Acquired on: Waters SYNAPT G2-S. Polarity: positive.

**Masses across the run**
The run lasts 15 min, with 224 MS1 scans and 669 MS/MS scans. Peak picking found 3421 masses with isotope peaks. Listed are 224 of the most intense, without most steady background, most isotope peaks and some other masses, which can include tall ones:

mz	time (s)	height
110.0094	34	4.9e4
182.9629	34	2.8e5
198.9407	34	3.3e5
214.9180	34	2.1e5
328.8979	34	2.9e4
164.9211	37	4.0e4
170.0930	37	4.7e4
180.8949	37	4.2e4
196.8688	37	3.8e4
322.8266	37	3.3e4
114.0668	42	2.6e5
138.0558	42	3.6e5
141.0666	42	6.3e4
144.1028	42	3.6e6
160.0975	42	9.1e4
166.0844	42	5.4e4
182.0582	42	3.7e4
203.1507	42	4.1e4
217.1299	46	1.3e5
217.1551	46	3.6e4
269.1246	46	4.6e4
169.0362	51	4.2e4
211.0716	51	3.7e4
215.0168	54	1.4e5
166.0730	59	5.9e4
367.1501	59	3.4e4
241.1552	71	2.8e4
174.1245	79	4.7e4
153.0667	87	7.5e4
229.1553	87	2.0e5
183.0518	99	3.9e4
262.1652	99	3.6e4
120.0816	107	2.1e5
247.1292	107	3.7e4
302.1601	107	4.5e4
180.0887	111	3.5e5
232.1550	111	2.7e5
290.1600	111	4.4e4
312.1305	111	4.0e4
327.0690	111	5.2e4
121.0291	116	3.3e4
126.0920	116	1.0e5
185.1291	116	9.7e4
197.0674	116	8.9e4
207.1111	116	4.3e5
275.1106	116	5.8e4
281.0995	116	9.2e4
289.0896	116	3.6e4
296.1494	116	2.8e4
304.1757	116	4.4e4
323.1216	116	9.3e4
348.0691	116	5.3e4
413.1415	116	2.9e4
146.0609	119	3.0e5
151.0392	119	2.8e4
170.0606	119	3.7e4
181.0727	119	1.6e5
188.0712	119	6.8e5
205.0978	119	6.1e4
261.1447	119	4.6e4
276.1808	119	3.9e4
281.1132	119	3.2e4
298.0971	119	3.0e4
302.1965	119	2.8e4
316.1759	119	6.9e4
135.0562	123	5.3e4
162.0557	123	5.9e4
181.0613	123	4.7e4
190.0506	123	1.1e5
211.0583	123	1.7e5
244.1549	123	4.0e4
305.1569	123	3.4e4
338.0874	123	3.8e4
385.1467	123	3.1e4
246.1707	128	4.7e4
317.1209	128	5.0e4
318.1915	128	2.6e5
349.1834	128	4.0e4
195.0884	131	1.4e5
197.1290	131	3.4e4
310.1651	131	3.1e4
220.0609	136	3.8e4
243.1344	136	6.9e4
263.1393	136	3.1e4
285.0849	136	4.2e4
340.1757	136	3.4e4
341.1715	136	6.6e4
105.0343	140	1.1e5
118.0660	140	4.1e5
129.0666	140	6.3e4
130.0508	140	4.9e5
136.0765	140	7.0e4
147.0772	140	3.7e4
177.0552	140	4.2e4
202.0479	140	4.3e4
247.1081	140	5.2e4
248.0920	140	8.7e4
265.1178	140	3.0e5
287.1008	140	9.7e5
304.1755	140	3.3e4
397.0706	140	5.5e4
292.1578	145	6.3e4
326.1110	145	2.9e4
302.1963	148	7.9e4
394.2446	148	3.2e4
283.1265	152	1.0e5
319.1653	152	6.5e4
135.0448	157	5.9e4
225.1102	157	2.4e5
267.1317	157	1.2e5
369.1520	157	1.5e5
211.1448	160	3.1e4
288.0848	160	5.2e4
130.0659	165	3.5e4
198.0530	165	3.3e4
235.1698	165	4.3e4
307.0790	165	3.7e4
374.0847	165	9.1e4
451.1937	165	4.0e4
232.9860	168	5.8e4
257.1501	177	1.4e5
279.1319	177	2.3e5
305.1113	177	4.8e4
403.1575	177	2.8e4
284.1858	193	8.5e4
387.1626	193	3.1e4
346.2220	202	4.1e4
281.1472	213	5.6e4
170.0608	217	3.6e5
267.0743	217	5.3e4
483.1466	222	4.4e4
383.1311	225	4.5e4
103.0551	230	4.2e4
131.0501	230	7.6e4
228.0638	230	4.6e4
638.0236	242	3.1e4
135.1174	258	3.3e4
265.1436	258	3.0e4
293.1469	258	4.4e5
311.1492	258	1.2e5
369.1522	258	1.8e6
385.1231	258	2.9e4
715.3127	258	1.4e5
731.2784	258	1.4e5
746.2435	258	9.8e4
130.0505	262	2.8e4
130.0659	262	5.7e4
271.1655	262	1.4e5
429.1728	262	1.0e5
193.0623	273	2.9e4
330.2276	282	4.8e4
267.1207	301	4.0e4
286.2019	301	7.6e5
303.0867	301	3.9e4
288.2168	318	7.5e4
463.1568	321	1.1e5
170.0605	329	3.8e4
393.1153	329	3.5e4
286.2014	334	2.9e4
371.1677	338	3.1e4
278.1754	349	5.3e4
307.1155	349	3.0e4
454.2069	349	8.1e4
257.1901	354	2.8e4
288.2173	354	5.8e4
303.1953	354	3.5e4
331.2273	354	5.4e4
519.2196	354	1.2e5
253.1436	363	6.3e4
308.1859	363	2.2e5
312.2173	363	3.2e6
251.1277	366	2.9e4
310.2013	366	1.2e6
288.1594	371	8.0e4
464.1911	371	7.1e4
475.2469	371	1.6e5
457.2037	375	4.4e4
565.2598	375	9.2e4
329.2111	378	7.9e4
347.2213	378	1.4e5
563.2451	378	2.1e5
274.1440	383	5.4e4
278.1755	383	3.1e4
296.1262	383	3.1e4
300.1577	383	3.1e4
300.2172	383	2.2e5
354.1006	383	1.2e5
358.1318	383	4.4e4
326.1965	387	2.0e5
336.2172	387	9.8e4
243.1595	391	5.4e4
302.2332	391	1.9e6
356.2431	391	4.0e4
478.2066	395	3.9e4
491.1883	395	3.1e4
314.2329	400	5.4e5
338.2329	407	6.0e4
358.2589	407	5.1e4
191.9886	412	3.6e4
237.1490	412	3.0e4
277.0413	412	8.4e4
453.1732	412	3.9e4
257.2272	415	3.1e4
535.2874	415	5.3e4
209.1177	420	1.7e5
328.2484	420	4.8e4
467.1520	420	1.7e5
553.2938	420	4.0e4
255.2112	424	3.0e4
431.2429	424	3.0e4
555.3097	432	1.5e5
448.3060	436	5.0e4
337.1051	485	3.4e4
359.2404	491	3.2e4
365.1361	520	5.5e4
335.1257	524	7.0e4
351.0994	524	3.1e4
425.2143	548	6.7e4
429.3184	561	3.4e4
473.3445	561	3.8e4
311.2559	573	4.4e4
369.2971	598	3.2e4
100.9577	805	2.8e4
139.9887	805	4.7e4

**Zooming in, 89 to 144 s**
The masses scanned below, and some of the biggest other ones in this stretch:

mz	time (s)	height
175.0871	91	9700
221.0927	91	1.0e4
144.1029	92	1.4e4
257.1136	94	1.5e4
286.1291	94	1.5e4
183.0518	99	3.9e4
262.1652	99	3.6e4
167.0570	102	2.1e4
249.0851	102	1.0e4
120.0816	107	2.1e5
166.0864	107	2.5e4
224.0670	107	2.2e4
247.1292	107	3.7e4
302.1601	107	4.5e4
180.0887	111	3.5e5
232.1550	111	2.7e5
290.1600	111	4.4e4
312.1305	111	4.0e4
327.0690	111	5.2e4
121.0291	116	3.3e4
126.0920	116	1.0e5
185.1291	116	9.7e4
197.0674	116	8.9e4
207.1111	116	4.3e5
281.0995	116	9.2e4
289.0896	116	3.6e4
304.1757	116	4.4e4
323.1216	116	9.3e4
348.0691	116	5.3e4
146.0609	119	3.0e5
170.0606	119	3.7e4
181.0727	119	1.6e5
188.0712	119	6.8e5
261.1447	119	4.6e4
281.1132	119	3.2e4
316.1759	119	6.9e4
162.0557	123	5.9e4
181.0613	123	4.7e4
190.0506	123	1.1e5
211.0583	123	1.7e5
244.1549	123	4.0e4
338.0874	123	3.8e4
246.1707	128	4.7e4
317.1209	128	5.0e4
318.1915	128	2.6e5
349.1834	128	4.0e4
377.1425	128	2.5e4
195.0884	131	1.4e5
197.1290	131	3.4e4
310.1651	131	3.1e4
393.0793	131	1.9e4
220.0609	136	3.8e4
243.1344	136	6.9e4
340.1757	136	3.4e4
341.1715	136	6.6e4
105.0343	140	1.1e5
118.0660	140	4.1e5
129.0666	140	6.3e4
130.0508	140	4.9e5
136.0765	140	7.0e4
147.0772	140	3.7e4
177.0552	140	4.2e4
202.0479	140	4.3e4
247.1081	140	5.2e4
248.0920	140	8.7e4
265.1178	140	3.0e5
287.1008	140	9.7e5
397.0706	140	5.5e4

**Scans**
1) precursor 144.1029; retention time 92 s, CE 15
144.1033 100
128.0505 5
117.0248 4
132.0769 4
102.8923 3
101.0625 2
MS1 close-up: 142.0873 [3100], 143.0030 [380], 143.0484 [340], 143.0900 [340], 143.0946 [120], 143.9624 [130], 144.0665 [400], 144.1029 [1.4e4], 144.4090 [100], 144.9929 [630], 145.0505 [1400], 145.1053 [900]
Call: Best ion formula, uncertain: C7H14NO2+. A better scan would help confirm this.

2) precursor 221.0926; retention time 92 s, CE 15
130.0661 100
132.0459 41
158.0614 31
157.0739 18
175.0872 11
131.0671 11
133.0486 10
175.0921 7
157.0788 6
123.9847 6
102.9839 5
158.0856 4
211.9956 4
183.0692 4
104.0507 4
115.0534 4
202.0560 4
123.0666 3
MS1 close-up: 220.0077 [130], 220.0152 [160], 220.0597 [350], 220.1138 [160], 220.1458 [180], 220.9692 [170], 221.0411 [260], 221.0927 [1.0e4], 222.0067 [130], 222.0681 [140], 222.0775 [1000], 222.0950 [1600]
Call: [M+H]+ of C11H12N2O3; best candidate, uncertain: Oxindolylalanine, NC(CC1C(=O)Nc2ccccc21)C(=O)O.
Fragment ions: m/z 175.0872 C10H11N2O+ | m/z 158.0614 C10H8NO+ | m/z 132.0459 C8H6NO+ | m/z 130.0661 C9H8N+
Chance of each structure for C11H12N2O3 [M+H]+: Oxindolylalanine, NC(CC1C(=O)Nc2ccccc21)C(=O)O 0.52 | 2-amino-3-(3-hydroxyindol-3-yl)propanoic acid, NC(CC1(O)C=Nc2ccccc21)C(=O)O 0.03 | NC1CC2(O)C(O)c3ccccc3N2C1=O (in silico) 0.03 | something else 0.42

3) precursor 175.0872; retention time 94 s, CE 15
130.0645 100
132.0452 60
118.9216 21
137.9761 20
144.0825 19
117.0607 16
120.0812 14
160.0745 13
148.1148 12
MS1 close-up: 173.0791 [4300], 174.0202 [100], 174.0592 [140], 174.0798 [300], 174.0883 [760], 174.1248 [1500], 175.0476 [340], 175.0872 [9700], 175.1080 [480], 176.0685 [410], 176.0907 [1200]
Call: Comes out with scan 2, whose fragments include this mass, so it may be a piece broken off in the ion source. Going by this scan only: Best ion formula, uncertain: C10H11N2O+. Possibly formed in the source.
Fragment ions: m/z 132.0452 C8H6NO+ | m/z 130.0645 C9H8N+ | m/z 120.0812 C8H10N+

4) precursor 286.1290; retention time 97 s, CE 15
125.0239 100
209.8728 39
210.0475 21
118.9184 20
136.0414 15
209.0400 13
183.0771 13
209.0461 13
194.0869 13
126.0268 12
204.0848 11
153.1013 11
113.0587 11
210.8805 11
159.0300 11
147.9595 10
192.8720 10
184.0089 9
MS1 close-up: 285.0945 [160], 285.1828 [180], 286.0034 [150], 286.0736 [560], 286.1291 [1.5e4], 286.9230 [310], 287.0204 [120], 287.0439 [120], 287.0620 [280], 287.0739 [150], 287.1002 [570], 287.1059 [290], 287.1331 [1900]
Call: Best ion formula, uncertain: C13H20NO6+. A better scan would help confirm this. Much of the strong signal is not assigned to this ion.

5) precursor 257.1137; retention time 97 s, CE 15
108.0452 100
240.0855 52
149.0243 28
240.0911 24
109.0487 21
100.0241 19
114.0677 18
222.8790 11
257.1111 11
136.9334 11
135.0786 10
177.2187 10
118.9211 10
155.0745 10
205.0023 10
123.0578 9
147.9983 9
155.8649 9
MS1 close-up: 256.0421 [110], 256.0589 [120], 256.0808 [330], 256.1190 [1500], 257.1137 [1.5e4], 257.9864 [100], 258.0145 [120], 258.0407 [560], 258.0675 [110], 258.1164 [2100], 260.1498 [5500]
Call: Best ion formula, uncertain: C11H17N2O5+.
Fragment ions: m/z 257.1111 precursor | m/z 240.0855 C11H14NO5+ | m/z 149.0243 C8H5O3+ | m/z 108.0452 C6H6NO+
Chance of each structure for C11H16N2O5 [M+H]+: 1-(beta-Ribofuranosyl)-1,4-dihydronicotinamide, NC(=O)C1=CN(C2OC(CO)C(O)C2O)C=CC1 0.38 | something else 0.62

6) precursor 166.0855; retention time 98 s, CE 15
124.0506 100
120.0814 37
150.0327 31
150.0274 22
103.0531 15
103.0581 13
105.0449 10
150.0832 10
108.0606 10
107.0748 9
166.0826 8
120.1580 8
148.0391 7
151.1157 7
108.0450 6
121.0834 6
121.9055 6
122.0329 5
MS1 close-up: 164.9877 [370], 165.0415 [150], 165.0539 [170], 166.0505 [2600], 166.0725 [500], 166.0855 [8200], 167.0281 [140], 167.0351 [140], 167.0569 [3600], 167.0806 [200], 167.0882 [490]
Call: Best ion formula, uncertain: C9H12NO2+.
Fragment ions: m/z 120.0814 C8H10N+ | m/z 108.0450 C6H6NO+ | m/z 103.0531 C8H7+
Chance of each structure for C9H11NO2 [M+H]+: Phenylalanine, NC(Cc1ccccc1)C(=O)O 0.10 | something else 0.90

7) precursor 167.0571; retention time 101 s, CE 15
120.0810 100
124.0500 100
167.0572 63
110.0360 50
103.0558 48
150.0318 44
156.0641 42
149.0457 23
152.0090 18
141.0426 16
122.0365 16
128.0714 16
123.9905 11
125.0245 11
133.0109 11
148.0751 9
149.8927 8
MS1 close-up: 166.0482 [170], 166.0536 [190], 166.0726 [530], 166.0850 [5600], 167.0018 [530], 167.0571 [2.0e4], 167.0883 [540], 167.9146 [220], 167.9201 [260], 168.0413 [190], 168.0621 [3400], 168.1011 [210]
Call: Composition C6H7N4O2+; not identified further. A better scan would help confirm this.

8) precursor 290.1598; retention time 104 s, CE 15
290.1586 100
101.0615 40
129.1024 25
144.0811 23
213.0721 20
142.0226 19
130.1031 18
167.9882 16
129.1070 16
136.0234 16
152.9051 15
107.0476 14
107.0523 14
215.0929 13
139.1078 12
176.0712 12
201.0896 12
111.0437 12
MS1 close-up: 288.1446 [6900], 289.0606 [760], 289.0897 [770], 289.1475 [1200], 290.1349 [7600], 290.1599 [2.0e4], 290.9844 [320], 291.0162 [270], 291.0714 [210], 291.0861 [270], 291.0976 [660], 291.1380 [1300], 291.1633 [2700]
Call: Best ion formula, uncertain: C13H24NO6+. A better scan would help confirm this.

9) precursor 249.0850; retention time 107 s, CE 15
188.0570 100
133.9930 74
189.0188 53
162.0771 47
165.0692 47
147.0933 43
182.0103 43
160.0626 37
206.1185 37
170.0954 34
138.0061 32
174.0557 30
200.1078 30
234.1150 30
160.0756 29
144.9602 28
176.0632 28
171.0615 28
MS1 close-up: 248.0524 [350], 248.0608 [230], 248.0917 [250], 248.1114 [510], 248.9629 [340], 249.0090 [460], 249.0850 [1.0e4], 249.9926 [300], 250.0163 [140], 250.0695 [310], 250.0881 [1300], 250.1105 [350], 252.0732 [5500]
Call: Best ion formula, uncertain: C10H14N2NaO4+. A better scan would help confirm this. Much of the strong signal is not assigned to this ion.

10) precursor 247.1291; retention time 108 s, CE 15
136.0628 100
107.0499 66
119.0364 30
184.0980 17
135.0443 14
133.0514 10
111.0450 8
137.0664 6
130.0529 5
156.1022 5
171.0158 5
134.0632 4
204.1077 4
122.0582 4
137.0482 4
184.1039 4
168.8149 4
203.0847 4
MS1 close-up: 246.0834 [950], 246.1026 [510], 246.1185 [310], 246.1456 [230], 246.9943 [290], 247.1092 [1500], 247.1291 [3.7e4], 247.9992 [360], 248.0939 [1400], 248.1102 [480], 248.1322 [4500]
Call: Best ion formula, uncertain: C10H19N2O5+. A better scan would help confirm this.
Fragment ions: m/z 184.0980 C9H14NO3+ | m/z 156.1022 C8H14NO2+ | m/z 135.0443 C8H7O2+ | m/z 111.0450 C6H7O2+ | m/z 107.0499 C7H7O+

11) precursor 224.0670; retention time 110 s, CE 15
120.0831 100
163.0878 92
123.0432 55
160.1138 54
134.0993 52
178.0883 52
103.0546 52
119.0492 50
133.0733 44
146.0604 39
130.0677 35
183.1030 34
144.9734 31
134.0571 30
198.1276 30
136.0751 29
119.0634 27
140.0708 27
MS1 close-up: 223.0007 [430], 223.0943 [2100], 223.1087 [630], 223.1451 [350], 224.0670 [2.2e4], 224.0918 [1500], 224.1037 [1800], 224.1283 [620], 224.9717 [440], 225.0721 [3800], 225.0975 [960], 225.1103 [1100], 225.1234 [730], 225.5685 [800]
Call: Fragments with one fitting formula: 103.0546 C8H7+.

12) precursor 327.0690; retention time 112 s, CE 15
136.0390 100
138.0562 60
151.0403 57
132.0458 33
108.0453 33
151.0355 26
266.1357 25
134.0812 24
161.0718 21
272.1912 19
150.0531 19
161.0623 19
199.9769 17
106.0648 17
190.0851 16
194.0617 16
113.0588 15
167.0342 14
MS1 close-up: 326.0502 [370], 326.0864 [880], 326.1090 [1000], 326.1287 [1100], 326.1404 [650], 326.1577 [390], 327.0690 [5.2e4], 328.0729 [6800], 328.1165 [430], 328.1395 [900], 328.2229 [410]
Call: Precursor loses C6H8O6 to 151.0355. Fragments with one fitting formula: 138.0562 C7H8NO2+, 134.0812 C5H12NO3+.

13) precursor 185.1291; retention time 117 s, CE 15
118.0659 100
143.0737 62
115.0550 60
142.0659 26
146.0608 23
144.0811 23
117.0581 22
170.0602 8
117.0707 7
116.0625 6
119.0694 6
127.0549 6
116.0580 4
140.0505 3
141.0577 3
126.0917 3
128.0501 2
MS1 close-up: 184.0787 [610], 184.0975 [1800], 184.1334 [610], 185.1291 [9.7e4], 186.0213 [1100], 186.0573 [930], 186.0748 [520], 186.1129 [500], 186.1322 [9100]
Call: Best ion formula, uncertain: C9H17N2O2+. Much of the strong signal is not assigned to this ion.

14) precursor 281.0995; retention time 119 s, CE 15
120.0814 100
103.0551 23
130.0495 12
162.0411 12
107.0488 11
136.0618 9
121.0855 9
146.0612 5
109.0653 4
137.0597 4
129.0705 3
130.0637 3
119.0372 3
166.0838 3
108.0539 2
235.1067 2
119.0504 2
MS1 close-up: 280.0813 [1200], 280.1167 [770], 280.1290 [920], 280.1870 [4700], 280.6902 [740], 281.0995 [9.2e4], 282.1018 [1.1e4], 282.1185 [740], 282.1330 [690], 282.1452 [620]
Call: C10H13N6O4+; most likely C10H12N6O4 as [M+H]+. No structure assigned. A better scan would help confirm this.
Fragment ions: m/z 162.0411 C6H4N5O+ | m/z 130.0495 C5H8NO3+
Chance of each structure for C10H12N6O4 [M+H]+: 3-hydroxy-2-(7H-purin-6-ylcarbamoylamino)butanoic acid, CC(O)C(NC(=O)Nc1ncnc2nc[nH]c12)C(=O)O 0.15 | something else 0.85

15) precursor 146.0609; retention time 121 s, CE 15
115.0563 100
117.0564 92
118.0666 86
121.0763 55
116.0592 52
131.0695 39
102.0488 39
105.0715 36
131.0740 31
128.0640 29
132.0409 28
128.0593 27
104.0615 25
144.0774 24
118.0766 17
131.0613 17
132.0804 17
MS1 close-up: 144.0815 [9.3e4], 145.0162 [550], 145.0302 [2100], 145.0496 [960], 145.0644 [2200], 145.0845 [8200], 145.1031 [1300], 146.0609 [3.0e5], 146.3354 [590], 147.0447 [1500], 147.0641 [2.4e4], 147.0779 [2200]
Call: Best ion formula, uncertain: C9H8NO+. Possibly formed in the source. Much of the strong signal is not assigned to this ion.

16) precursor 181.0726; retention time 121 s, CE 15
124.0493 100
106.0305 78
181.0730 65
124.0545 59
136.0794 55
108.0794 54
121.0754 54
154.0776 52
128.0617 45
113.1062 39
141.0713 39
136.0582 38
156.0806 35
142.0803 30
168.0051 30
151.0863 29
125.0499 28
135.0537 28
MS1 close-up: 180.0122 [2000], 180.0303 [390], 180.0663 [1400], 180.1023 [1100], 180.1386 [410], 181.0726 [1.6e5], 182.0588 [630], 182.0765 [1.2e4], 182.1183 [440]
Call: Best ion formula, uncertain: C7H9N4O2+. A better scan would help confirm this. Much of the strong signal is not assigned to this ion.

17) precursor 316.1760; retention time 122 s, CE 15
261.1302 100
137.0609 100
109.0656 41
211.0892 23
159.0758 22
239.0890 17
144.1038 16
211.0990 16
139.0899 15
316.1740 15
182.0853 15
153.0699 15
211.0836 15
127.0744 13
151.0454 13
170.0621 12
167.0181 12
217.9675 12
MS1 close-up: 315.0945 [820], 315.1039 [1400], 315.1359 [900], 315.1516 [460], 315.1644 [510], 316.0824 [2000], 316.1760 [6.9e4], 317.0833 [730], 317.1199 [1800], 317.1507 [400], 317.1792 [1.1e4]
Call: Composition C15H26NO6+; not identified further. A better scan would help confirm this. Much of the strong signal is not assigned to this ion.

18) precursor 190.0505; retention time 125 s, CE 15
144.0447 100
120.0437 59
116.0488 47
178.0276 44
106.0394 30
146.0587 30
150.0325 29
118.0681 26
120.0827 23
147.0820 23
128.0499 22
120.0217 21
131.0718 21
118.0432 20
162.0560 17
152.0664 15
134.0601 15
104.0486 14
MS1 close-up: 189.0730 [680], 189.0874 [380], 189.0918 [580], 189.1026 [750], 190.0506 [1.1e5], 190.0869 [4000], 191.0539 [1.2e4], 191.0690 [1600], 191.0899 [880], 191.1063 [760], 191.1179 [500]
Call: Best ion formula, uncertain: C10H8NO3+.
Fragment ions: m/z 162.0560 C9H8NO2+ | m/z 144.0447 C9H6NO+ | m/z 134.0601 C8H8NO+ | m/z 128.0499 C9H6N+ | m/z 120.0437 C7H6NO+ | m/z 116.0488 C8H6N+ | m/z 104.0486 C7H6N+
Chance of each structure for C10H7NO3 [M+H]+: Kynurenic acid, O=C(O)c1cc(=O)c2ccccc2[nH]1 0.09 | 2-formylindole-2-carboxylic acid, O=CC1(C(=O)O)C=c2ccccc2=N1 0.05 | something else 0.86

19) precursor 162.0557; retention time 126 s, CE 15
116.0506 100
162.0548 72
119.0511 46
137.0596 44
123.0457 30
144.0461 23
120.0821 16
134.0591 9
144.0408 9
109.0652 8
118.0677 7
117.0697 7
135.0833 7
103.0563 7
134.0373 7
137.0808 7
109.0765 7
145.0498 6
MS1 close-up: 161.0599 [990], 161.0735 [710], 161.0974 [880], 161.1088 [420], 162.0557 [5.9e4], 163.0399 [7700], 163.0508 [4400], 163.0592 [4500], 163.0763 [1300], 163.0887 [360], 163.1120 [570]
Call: Appears at about the same time as scan 18, which has this ion among its fragments, so it may be a piece broken off in the ion source. From this scan alone: Composition C9H8NO2+; not identified further. A better scan would help confirm this.

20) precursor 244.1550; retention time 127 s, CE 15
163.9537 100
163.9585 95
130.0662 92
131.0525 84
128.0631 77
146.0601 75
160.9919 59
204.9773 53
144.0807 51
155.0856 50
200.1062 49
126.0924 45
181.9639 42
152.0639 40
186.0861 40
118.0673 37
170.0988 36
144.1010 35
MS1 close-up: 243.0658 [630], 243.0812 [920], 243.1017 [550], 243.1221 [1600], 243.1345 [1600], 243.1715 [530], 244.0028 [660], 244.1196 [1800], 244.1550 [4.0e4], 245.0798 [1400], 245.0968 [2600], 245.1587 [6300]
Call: Best ion formula, uncertain: C12H22NO4+. A better scan would help confirm this. Much of the strong signal is not assigned to this ion.

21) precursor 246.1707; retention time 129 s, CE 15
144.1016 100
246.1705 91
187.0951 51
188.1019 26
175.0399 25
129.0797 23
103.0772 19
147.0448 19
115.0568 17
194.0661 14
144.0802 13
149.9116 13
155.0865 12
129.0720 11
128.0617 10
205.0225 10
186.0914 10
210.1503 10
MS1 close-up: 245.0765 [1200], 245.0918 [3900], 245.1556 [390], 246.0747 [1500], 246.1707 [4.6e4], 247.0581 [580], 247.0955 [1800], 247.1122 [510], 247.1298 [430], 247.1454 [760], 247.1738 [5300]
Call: Composition C12H24NO4+; not identified further. A better scan would help confirm this.
Fragment ions: m/z 246.1705 precursor | m/z 210.1503 C12H20NO2+ | m/z 187.0951 C9H15O4+ | m/z 144.1016 C7H14NO2+ | m/z 144.0802 C10H10N+

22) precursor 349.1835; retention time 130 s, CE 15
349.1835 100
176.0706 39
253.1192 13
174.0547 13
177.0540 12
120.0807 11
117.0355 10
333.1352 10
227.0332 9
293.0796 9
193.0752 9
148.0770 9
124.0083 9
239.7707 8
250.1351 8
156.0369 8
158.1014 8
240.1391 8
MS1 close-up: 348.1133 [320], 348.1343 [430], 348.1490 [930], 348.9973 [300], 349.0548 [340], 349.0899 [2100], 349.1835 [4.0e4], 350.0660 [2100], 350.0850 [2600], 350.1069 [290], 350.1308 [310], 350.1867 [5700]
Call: Fragments with one fitting formula: 120.0807 C8H10N+. Commonly read as 120.0807 (phenylalanine immonium), though other structures fit.

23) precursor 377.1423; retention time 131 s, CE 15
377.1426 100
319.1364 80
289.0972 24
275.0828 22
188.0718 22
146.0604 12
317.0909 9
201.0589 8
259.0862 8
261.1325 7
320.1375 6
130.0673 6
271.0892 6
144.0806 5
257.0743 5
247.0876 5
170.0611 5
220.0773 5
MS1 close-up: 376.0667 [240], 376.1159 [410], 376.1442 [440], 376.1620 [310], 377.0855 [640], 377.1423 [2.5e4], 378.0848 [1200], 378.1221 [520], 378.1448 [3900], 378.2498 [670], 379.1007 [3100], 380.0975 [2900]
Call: Composition C17H21N4O6+; not identified further. A better scan would help confirm this.

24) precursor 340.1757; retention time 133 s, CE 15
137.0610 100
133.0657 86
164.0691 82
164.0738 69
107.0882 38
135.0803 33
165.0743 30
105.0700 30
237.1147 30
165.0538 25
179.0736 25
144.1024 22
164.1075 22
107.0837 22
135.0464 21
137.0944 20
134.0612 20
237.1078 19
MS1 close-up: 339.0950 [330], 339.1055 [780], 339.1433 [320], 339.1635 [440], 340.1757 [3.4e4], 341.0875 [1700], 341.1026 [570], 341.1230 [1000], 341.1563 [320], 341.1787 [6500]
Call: Best ion formula, uncertain: C17H26NO6+.
Fragment ions: m/z 165.0538 C9H9O3+ | m/z 164.1075 C10H14NO+ | m/z 144.1024 C7H14NO2+ | m/z 137.0610 C8H9O2+ | m/z 135.0803 C9H11O+ | m/z 134.0612 C8H8NO+ | m/z 133.0657 C9H9O+ | m/z 105.0700 C8H9+

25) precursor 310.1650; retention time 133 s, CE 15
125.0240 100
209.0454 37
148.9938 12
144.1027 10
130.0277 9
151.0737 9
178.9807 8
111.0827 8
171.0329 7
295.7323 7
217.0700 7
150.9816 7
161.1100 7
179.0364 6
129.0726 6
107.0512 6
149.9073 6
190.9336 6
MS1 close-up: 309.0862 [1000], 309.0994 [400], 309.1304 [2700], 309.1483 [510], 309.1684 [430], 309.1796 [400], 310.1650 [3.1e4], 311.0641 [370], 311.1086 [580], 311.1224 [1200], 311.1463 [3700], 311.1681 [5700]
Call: Best ion formula, uncertain: C16H24NO5+.
Fragment ions: m/z 209.0454 C10H9O5+ | m/z 144.1027 C7H14NO2+ | m/z 125.0240 C6H5O3+

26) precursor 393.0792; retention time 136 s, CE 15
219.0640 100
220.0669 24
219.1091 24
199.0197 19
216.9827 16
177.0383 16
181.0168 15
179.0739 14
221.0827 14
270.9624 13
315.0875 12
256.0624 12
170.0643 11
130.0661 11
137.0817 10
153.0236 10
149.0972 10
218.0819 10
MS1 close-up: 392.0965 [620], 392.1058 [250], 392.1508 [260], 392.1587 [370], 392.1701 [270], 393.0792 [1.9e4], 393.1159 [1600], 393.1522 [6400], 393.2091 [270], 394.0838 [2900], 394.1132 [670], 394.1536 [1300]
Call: Fragments with one fitting formula: 149.0972 C10H13O+, 130.0661 C9H8N+.

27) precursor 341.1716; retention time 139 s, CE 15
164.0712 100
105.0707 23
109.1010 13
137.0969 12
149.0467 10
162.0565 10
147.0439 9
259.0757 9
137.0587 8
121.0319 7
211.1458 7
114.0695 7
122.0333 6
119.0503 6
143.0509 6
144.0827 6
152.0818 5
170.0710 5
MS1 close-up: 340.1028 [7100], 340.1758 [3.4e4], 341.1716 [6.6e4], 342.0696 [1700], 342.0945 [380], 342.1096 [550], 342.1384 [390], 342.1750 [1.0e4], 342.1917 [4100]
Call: Fragments with one fitting formula: 109.1010 C8H13+, 105.0707 C8H9+.

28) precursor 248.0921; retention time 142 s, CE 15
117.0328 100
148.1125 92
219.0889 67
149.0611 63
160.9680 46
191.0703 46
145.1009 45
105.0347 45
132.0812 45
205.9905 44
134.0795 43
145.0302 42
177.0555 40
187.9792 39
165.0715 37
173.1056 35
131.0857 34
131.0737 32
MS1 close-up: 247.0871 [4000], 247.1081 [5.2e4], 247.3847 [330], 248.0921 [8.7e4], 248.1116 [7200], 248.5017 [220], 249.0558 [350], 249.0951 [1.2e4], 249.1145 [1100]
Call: Best ion formula, uncertain: C13H14NO4+.
Fragment ions: m/z 191.0703 C11H11O3+ | m/z 177.0555 C10H9O3+ | m/z 149.0611 C9H9O2+ | m/z 148.1125 C10H14N+ | m/z 145.1009 C11H13+ | m/z 132.0812 C9H10N+ | m/z 131.0857 C10H11+ | m/z 117.0328 C8H5O+ | m/z 105.0347 C7H5O+

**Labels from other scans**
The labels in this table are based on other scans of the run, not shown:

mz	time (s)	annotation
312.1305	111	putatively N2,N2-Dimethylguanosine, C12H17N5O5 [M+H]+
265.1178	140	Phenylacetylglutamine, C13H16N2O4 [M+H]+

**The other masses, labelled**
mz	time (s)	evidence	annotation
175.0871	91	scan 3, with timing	C10H11N2O+, probably an in-source fragment of the molecule that gives 221.0927 (tentatively Oxindolylalanine)
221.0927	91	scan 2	tentatively Oxindolylalanine, C11H12N2O3 [M+H]+
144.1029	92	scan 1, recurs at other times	tentatively C7H14NO2+ (perhaps background, or a peak's tail)
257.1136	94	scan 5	tentatively C11H17N2O5+
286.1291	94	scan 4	tentatively C13H20NO6+ (the spectrum may be mixed)
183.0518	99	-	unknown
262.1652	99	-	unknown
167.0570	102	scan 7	probably C6H7N4O2+
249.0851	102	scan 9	tentatively C10H14N2NaO4+ (the spectrum may be mixed)
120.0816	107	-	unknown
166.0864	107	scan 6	tentatively C9H12NO2+
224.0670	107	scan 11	unknown
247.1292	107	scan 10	tentatively C10H19N2O5+
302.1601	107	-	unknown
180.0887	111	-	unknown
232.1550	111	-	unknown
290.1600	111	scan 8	tentatively C13H24NO6+
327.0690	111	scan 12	unknown
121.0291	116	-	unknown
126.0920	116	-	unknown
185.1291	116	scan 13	tentatively C9H17N2O2+ (the spectrum may be mixed)
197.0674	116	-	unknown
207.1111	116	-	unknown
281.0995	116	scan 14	probably C10H12N6O4 [M+H]+
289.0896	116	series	probably a PEG-type polymer or detergent, one of a series 44.026 Da apart in neutral mass
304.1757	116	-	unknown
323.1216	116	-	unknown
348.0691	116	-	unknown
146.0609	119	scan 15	tentatively C9H8NO+ (the spectrum may be mixed)
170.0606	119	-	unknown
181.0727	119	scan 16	tentatively C7H9N4O2+ (the spectrum may be mixed)
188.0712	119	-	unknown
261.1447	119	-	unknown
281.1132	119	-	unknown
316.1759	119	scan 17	probably C15H26NO6+ (the spectrum may be mixed)
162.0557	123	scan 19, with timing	C9H8NO2+, probably an in-source fragment of the molecule that gives 190.0506 (tentatively C10H8NO3+)
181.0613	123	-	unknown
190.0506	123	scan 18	tentatively C10H8NO3+
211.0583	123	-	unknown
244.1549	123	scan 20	tentatively C12H22NO4+ (the spectrum may be mixed)
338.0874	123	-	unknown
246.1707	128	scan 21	probably C12H24NO4+
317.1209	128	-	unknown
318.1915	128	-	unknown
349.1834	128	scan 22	unknown
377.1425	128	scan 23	probably C17H21N4O6+
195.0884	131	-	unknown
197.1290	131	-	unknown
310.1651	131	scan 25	tentatively C16H24NO5+
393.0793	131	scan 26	unknown
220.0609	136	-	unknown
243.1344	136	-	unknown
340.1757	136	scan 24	tentatively C17H26NO6+
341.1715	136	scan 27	unknown
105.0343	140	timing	probably an in-source fragment of the molecule that gives 248.0920 (tentatively C13H14NO4+)
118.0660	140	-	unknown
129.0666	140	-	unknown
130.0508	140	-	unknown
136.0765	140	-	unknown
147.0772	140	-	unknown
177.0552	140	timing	probably an in-source fragment of the molecule that gives 248.0920 (tentatively C13H14NO4+)
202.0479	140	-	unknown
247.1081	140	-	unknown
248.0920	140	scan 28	tentatively C13H14NO4+
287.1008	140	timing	probably [M+Na]+ of the molecule that gives 265.1178 (Phenylacetylglutamine)
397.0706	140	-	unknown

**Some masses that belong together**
- At 91 s, 2 masses probably come from one molecule, tentatively Oxindolylalanine (C11H12N2O3): 221.0927 [M+H]+ and 175.0871 fragment.
- At 140 s, 2 masses probably come from one molecule, Phenylacetylglutamine (C13H16N2O4): 265.1178 [M+H]+ and 287.1008 [M+Na]+.